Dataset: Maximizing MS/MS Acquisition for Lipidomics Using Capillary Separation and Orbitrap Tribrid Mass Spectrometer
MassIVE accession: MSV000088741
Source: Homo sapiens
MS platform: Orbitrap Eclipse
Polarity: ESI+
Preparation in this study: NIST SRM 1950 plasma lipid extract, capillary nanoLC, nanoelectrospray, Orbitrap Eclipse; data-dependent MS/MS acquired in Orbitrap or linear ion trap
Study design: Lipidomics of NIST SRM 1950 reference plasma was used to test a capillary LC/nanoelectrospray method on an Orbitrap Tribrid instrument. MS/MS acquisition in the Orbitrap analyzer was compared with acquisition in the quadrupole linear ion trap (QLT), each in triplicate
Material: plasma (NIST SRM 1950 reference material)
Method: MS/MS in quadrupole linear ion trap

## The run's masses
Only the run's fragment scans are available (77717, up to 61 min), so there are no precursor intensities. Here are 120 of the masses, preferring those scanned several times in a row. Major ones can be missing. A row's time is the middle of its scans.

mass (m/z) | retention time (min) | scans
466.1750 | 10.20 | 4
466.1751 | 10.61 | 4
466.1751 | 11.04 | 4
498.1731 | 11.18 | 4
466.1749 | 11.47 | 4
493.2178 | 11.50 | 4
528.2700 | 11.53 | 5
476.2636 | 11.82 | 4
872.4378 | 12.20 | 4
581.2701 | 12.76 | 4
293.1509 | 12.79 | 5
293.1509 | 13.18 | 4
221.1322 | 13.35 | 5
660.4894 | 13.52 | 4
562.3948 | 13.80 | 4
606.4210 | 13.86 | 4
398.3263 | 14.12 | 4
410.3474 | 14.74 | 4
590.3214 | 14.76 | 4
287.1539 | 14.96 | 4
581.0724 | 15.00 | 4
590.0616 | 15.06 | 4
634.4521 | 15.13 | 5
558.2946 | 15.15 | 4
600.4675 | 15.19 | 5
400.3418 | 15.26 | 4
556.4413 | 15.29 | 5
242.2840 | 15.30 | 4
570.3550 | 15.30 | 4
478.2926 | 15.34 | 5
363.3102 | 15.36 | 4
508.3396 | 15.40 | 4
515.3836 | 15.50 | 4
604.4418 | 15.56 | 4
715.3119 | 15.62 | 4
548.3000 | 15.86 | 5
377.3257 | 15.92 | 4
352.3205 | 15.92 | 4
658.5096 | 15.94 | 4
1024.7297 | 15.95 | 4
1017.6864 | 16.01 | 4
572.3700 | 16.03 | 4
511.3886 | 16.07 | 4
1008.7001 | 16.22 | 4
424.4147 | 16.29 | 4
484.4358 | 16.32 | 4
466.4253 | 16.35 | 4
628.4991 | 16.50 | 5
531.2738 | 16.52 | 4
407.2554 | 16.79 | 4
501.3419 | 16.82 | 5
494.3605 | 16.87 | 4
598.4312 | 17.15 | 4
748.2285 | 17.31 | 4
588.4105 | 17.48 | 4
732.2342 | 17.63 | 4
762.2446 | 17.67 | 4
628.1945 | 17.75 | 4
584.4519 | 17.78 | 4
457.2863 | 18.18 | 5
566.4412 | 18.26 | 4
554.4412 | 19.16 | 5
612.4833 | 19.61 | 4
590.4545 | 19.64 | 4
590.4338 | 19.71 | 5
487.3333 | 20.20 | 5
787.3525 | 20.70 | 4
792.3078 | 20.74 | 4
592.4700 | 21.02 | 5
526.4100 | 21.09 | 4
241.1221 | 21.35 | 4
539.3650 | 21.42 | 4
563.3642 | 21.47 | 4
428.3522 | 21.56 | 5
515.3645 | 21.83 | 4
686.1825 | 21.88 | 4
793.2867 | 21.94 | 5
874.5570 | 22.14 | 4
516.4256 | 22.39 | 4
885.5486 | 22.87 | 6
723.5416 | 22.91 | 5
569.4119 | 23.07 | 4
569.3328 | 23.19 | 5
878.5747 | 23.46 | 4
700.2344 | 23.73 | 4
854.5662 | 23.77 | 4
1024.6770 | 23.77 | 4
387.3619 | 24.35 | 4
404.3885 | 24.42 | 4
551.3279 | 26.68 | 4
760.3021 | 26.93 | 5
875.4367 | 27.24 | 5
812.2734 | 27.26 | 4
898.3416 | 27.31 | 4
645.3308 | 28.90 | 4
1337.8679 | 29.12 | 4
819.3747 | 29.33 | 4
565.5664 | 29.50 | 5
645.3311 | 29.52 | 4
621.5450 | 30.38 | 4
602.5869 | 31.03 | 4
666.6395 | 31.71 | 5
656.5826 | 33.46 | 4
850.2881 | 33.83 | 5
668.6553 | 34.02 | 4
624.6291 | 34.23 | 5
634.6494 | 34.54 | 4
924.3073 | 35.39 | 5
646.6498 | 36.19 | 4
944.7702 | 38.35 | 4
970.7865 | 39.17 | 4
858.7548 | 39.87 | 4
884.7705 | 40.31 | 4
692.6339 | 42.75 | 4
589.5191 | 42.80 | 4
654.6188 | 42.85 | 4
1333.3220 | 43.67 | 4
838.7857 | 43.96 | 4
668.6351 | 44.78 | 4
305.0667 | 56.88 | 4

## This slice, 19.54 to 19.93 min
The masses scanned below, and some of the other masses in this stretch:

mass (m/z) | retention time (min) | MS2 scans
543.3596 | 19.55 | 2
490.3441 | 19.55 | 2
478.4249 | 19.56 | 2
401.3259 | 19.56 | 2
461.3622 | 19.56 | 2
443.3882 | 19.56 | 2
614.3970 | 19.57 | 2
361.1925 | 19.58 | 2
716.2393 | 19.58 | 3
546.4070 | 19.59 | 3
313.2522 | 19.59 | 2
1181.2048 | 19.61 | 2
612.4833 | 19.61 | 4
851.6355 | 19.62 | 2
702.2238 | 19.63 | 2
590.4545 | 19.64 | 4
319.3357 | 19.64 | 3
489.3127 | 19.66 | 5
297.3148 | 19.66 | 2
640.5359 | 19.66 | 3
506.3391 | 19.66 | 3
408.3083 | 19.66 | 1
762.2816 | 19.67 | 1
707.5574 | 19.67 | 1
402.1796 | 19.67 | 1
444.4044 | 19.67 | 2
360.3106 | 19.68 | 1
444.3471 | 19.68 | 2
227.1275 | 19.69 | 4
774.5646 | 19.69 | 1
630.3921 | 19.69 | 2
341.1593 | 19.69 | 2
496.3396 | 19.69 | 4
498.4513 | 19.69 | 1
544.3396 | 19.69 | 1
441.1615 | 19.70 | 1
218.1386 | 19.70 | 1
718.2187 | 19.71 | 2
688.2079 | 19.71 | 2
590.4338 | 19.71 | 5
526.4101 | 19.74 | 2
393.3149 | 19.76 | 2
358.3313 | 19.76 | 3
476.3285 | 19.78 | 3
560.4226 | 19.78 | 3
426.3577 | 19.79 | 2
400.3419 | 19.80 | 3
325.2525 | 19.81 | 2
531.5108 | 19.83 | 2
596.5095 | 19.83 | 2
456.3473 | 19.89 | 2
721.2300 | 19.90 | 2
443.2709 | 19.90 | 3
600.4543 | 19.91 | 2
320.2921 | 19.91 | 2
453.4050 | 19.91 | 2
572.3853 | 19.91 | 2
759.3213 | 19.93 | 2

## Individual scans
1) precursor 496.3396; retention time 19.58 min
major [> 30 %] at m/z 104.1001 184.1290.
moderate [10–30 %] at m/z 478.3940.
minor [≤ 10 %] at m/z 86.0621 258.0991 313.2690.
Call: Ion formula probably C24H51NO7P+. A better scan would help confirm this. Much of the strong signal is not assigned to this ion.

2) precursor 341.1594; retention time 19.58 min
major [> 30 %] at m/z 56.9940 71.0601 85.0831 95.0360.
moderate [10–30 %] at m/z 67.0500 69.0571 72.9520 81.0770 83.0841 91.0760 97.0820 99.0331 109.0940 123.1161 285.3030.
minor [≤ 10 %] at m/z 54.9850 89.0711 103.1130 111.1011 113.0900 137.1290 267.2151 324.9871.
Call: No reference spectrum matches. No confident formula.

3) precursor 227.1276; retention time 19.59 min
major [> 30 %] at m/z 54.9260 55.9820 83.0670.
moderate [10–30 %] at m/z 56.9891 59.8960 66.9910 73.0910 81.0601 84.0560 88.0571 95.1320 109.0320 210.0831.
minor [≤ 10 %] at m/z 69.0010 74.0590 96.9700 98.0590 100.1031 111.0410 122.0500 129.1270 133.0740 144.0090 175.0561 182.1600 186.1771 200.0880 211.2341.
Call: Ion formula C12H19O4+; adduct and structure open. A better scan would help confirm this. Much of the strong signal is not assigned to this ion.

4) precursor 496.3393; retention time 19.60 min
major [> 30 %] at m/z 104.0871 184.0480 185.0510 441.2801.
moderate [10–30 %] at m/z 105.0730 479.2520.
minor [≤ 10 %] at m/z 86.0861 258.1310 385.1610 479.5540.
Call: Ion formula probably C24H51NO7P+. A better scan would help confirm this. Much of the strong signal is not assigned to this ion.

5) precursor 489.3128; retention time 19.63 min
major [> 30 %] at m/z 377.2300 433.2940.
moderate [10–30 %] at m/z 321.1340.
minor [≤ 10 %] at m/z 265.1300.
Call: Ion formula C29H46O4P+; adduct and structure open. A better scan would help confirm this. Much of the strong signal is not assigned to this ion.

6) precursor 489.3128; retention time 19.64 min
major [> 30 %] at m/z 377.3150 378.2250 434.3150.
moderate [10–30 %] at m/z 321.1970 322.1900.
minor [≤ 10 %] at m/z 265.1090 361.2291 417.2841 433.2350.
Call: Ion formula C29H46O4P+; adduct and structure open. A better scan would help confirm this. Much of the strong signal is not assigned to this ion.

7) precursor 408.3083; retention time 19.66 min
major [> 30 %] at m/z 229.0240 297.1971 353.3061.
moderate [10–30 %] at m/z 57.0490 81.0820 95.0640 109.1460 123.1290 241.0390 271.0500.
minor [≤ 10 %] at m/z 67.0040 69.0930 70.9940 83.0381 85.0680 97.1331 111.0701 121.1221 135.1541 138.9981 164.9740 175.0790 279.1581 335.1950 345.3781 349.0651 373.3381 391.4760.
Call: Ion formula probably C22H43NNaO4+. Another ion of the same compound would help confirm this. Much of the strong signal is not assigned to this ion.

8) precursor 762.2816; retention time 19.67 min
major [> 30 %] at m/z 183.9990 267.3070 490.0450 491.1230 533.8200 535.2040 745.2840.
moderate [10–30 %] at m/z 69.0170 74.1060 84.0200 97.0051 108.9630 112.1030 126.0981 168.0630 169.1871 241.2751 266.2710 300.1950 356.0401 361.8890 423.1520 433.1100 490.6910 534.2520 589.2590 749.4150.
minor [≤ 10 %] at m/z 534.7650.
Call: Ion formula probably C33H48NO19+.
Peak formulas, by exact mass: 183.9990 C7H4O6+•; 300.1950 C19H26NO2+; 356.0401 C17H10NO8+; 423.1520 C20H25NO9+•; 433.1100 C21H21O10+; 490.0450 C17H16NO16+; 491.1230 C16H27O17+; 534.2520 C24H40NO12+; 535.2040 C26H33NO11+•

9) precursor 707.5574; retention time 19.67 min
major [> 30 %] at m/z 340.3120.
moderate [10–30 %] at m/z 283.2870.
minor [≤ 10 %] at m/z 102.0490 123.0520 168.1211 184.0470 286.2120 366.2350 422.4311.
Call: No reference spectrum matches. Ranked ion formulas (unconfirmed): C41H75N2O7+ 0.32.

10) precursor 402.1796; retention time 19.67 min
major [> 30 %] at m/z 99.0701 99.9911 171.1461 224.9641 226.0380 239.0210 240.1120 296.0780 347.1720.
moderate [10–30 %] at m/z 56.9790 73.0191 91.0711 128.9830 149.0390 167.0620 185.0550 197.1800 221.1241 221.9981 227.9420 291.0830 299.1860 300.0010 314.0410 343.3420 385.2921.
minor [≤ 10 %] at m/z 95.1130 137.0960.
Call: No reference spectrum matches. No confident formula.

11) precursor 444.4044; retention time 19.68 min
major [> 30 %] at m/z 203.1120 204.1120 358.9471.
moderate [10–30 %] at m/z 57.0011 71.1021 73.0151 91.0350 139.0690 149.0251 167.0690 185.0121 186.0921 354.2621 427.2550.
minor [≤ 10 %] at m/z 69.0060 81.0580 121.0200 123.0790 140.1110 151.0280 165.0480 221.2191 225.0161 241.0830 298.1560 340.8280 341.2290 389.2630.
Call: Ion formula probably C26H54NO4+. Much of the strong signal is not assigned to this ion.

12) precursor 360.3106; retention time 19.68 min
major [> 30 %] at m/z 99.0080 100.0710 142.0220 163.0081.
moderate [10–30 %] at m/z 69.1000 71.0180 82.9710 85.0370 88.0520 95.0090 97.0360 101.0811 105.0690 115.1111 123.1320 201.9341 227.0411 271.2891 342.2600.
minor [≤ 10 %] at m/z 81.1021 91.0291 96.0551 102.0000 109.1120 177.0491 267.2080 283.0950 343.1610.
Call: Ion formula probably C20H42NO4+.

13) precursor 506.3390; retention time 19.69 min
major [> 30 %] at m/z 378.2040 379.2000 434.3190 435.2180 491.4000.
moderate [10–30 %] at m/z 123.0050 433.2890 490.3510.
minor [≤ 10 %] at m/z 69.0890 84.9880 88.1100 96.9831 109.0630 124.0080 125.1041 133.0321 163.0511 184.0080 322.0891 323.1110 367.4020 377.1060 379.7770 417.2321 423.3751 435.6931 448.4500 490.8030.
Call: Ion formula probably C29H49NO4P+. A better scan would help confirm this. Much of the strong signal is not assigned to this ion.

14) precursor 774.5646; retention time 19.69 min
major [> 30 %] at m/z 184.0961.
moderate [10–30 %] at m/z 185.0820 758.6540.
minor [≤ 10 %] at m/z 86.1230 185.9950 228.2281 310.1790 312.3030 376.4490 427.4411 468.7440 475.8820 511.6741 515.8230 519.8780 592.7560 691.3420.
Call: Tentatively the lipid PC 34:2;O (C42H80NO9P, [M+H]+).
Peak formulas, by exact mass: 184.0961 C9H14NO3+; 185.0820 C12H11NO+•; 185.9950 C6H5NO4P+

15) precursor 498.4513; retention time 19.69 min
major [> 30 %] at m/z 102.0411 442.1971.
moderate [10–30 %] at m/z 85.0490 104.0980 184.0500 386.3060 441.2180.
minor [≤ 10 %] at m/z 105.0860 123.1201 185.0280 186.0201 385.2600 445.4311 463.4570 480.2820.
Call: Ion formula probably C30H60NO4+. Much of the strong signal is not assigned to this ion.

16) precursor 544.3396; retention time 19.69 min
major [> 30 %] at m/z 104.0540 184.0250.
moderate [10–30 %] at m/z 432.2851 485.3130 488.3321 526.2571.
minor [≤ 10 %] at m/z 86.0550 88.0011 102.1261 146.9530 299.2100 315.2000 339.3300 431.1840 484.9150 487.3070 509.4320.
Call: Ion formula C28H51NO7P+; adduct and structure open. A better scan would help confirm this.

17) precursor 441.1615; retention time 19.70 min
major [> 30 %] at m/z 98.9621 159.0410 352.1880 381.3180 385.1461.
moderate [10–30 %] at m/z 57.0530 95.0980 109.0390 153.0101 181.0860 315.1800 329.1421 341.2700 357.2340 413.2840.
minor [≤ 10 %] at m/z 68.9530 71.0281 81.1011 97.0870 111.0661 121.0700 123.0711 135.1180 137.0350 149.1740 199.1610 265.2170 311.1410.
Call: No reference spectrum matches. No confident formula.

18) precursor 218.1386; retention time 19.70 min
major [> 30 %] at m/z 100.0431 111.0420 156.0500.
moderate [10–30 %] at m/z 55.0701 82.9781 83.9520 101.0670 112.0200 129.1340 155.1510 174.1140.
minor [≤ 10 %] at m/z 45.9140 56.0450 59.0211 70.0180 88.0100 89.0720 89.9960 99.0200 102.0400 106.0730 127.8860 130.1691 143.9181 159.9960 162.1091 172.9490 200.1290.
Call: Ion formula probably C10H20NO4+. Much of the strong signal is not assigned to this ion.

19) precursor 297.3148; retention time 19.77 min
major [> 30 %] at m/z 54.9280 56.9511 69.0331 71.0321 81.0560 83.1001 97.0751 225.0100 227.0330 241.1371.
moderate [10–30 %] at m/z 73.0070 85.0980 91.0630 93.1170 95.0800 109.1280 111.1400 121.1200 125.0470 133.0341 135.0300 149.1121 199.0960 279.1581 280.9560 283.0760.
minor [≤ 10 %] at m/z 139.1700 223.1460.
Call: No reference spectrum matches. No confident formula.

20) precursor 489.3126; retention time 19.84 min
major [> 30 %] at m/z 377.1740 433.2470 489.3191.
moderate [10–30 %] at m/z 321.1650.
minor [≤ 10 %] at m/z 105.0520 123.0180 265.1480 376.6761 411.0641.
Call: Ion formula C29H46O4P+; adduct and structure open. A better scan would help confirm this. Much of the strong signal is not assigned to this ion.

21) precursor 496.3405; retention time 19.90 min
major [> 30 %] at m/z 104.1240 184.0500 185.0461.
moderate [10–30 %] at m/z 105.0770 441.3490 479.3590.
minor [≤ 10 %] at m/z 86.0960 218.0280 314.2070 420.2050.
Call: Ion formula C24H51NO7P+; adduct and structure open. A better scan would help confirm this.

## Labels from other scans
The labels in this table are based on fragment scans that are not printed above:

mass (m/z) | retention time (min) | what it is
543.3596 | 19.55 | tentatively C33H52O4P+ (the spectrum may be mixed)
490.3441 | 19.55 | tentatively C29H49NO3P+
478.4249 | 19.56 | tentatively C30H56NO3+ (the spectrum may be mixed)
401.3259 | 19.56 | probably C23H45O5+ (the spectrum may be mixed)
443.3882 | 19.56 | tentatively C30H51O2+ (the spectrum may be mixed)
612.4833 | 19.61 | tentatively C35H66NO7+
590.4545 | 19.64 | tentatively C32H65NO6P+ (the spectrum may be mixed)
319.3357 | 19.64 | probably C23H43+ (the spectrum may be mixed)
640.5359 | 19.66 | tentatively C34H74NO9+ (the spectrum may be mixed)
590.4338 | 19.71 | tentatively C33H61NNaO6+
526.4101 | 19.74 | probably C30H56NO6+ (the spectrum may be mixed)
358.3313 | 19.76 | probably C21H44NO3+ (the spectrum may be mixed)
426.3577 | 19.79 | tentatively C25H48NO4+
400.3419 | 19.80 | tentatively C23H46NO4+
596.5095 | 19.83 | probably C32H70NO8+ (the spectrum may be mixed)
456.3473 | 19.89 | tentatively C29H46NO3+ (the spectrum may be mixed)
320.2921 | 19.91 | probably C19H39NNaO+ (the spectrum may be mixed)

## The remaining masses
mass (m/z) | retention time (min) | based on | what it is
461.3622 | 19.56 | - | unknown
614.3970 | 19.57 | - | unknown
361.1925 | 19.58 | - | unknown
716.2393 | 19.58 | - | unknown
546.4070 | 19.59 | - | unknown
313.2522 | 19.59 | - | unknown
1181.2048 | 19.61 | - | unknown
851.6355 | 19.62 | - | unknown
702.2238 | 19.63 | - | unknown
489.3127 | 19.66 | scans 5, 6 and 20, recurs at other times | probably C29H46O4P+ (the spectrum may be mixed) (perhaps background, or a peak's tail)
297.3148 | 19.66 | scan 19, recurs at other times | unknown (perhaps background, or a peak's tail)
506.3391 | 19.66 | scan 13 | tentatively C29H49NO4P+ (the spectrum may be mixed)
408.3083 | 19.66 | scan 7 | tentatively C22H43NNaO4+ (the spectrum may be mixed)
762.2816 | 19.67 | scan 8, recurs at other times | tentatively C33H48NO19+ (perhaps background, or a peak's tail)
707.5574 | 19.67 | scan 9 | unknown
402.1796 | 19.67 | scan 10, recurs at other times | unknown (perhaps background, or a peak's tail)
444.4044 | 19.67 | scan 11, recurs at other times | tentatively C26H54NO4+ (the spectrum may be mixed) (perhaps background, or a peak's tail)
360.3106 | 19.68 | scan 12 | tentatively C20H42NO4+
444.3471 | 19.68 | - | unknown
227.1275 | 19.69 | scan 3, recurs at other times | probably C12H19O4+ (the spectrum may be mixed) (perhaps background, or a peak's tail)
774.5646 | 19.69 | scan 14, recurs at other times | tentatively PC 34:2;O, C42H80NO9P [M+H]+ (perhaps background, or a peak's tail)
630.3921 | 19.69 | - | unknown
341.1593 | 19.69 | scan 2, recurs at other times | unknown (perhaps background, or a peak's tail)
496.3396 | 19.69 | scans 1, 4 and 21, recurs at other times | tentatively C24H51NO7P+ (the spectrum may be mixed) (perhaps background, or a peak's tail)
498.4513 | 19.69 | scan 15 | tentatively C30H60NO4+ (the spectrum may be mixed)
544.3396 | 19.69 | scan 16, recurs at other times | probably C28H51NO7P+ (perhaps background, or a peak's tail)
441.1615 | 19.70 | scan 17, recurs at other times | unknown (perhaps background, or a peak's tail)
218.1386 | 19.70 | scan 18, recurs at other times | tentatively C10H20NO4+ (the spectrum may be mixed) (perhaps background, or a peak's tail)
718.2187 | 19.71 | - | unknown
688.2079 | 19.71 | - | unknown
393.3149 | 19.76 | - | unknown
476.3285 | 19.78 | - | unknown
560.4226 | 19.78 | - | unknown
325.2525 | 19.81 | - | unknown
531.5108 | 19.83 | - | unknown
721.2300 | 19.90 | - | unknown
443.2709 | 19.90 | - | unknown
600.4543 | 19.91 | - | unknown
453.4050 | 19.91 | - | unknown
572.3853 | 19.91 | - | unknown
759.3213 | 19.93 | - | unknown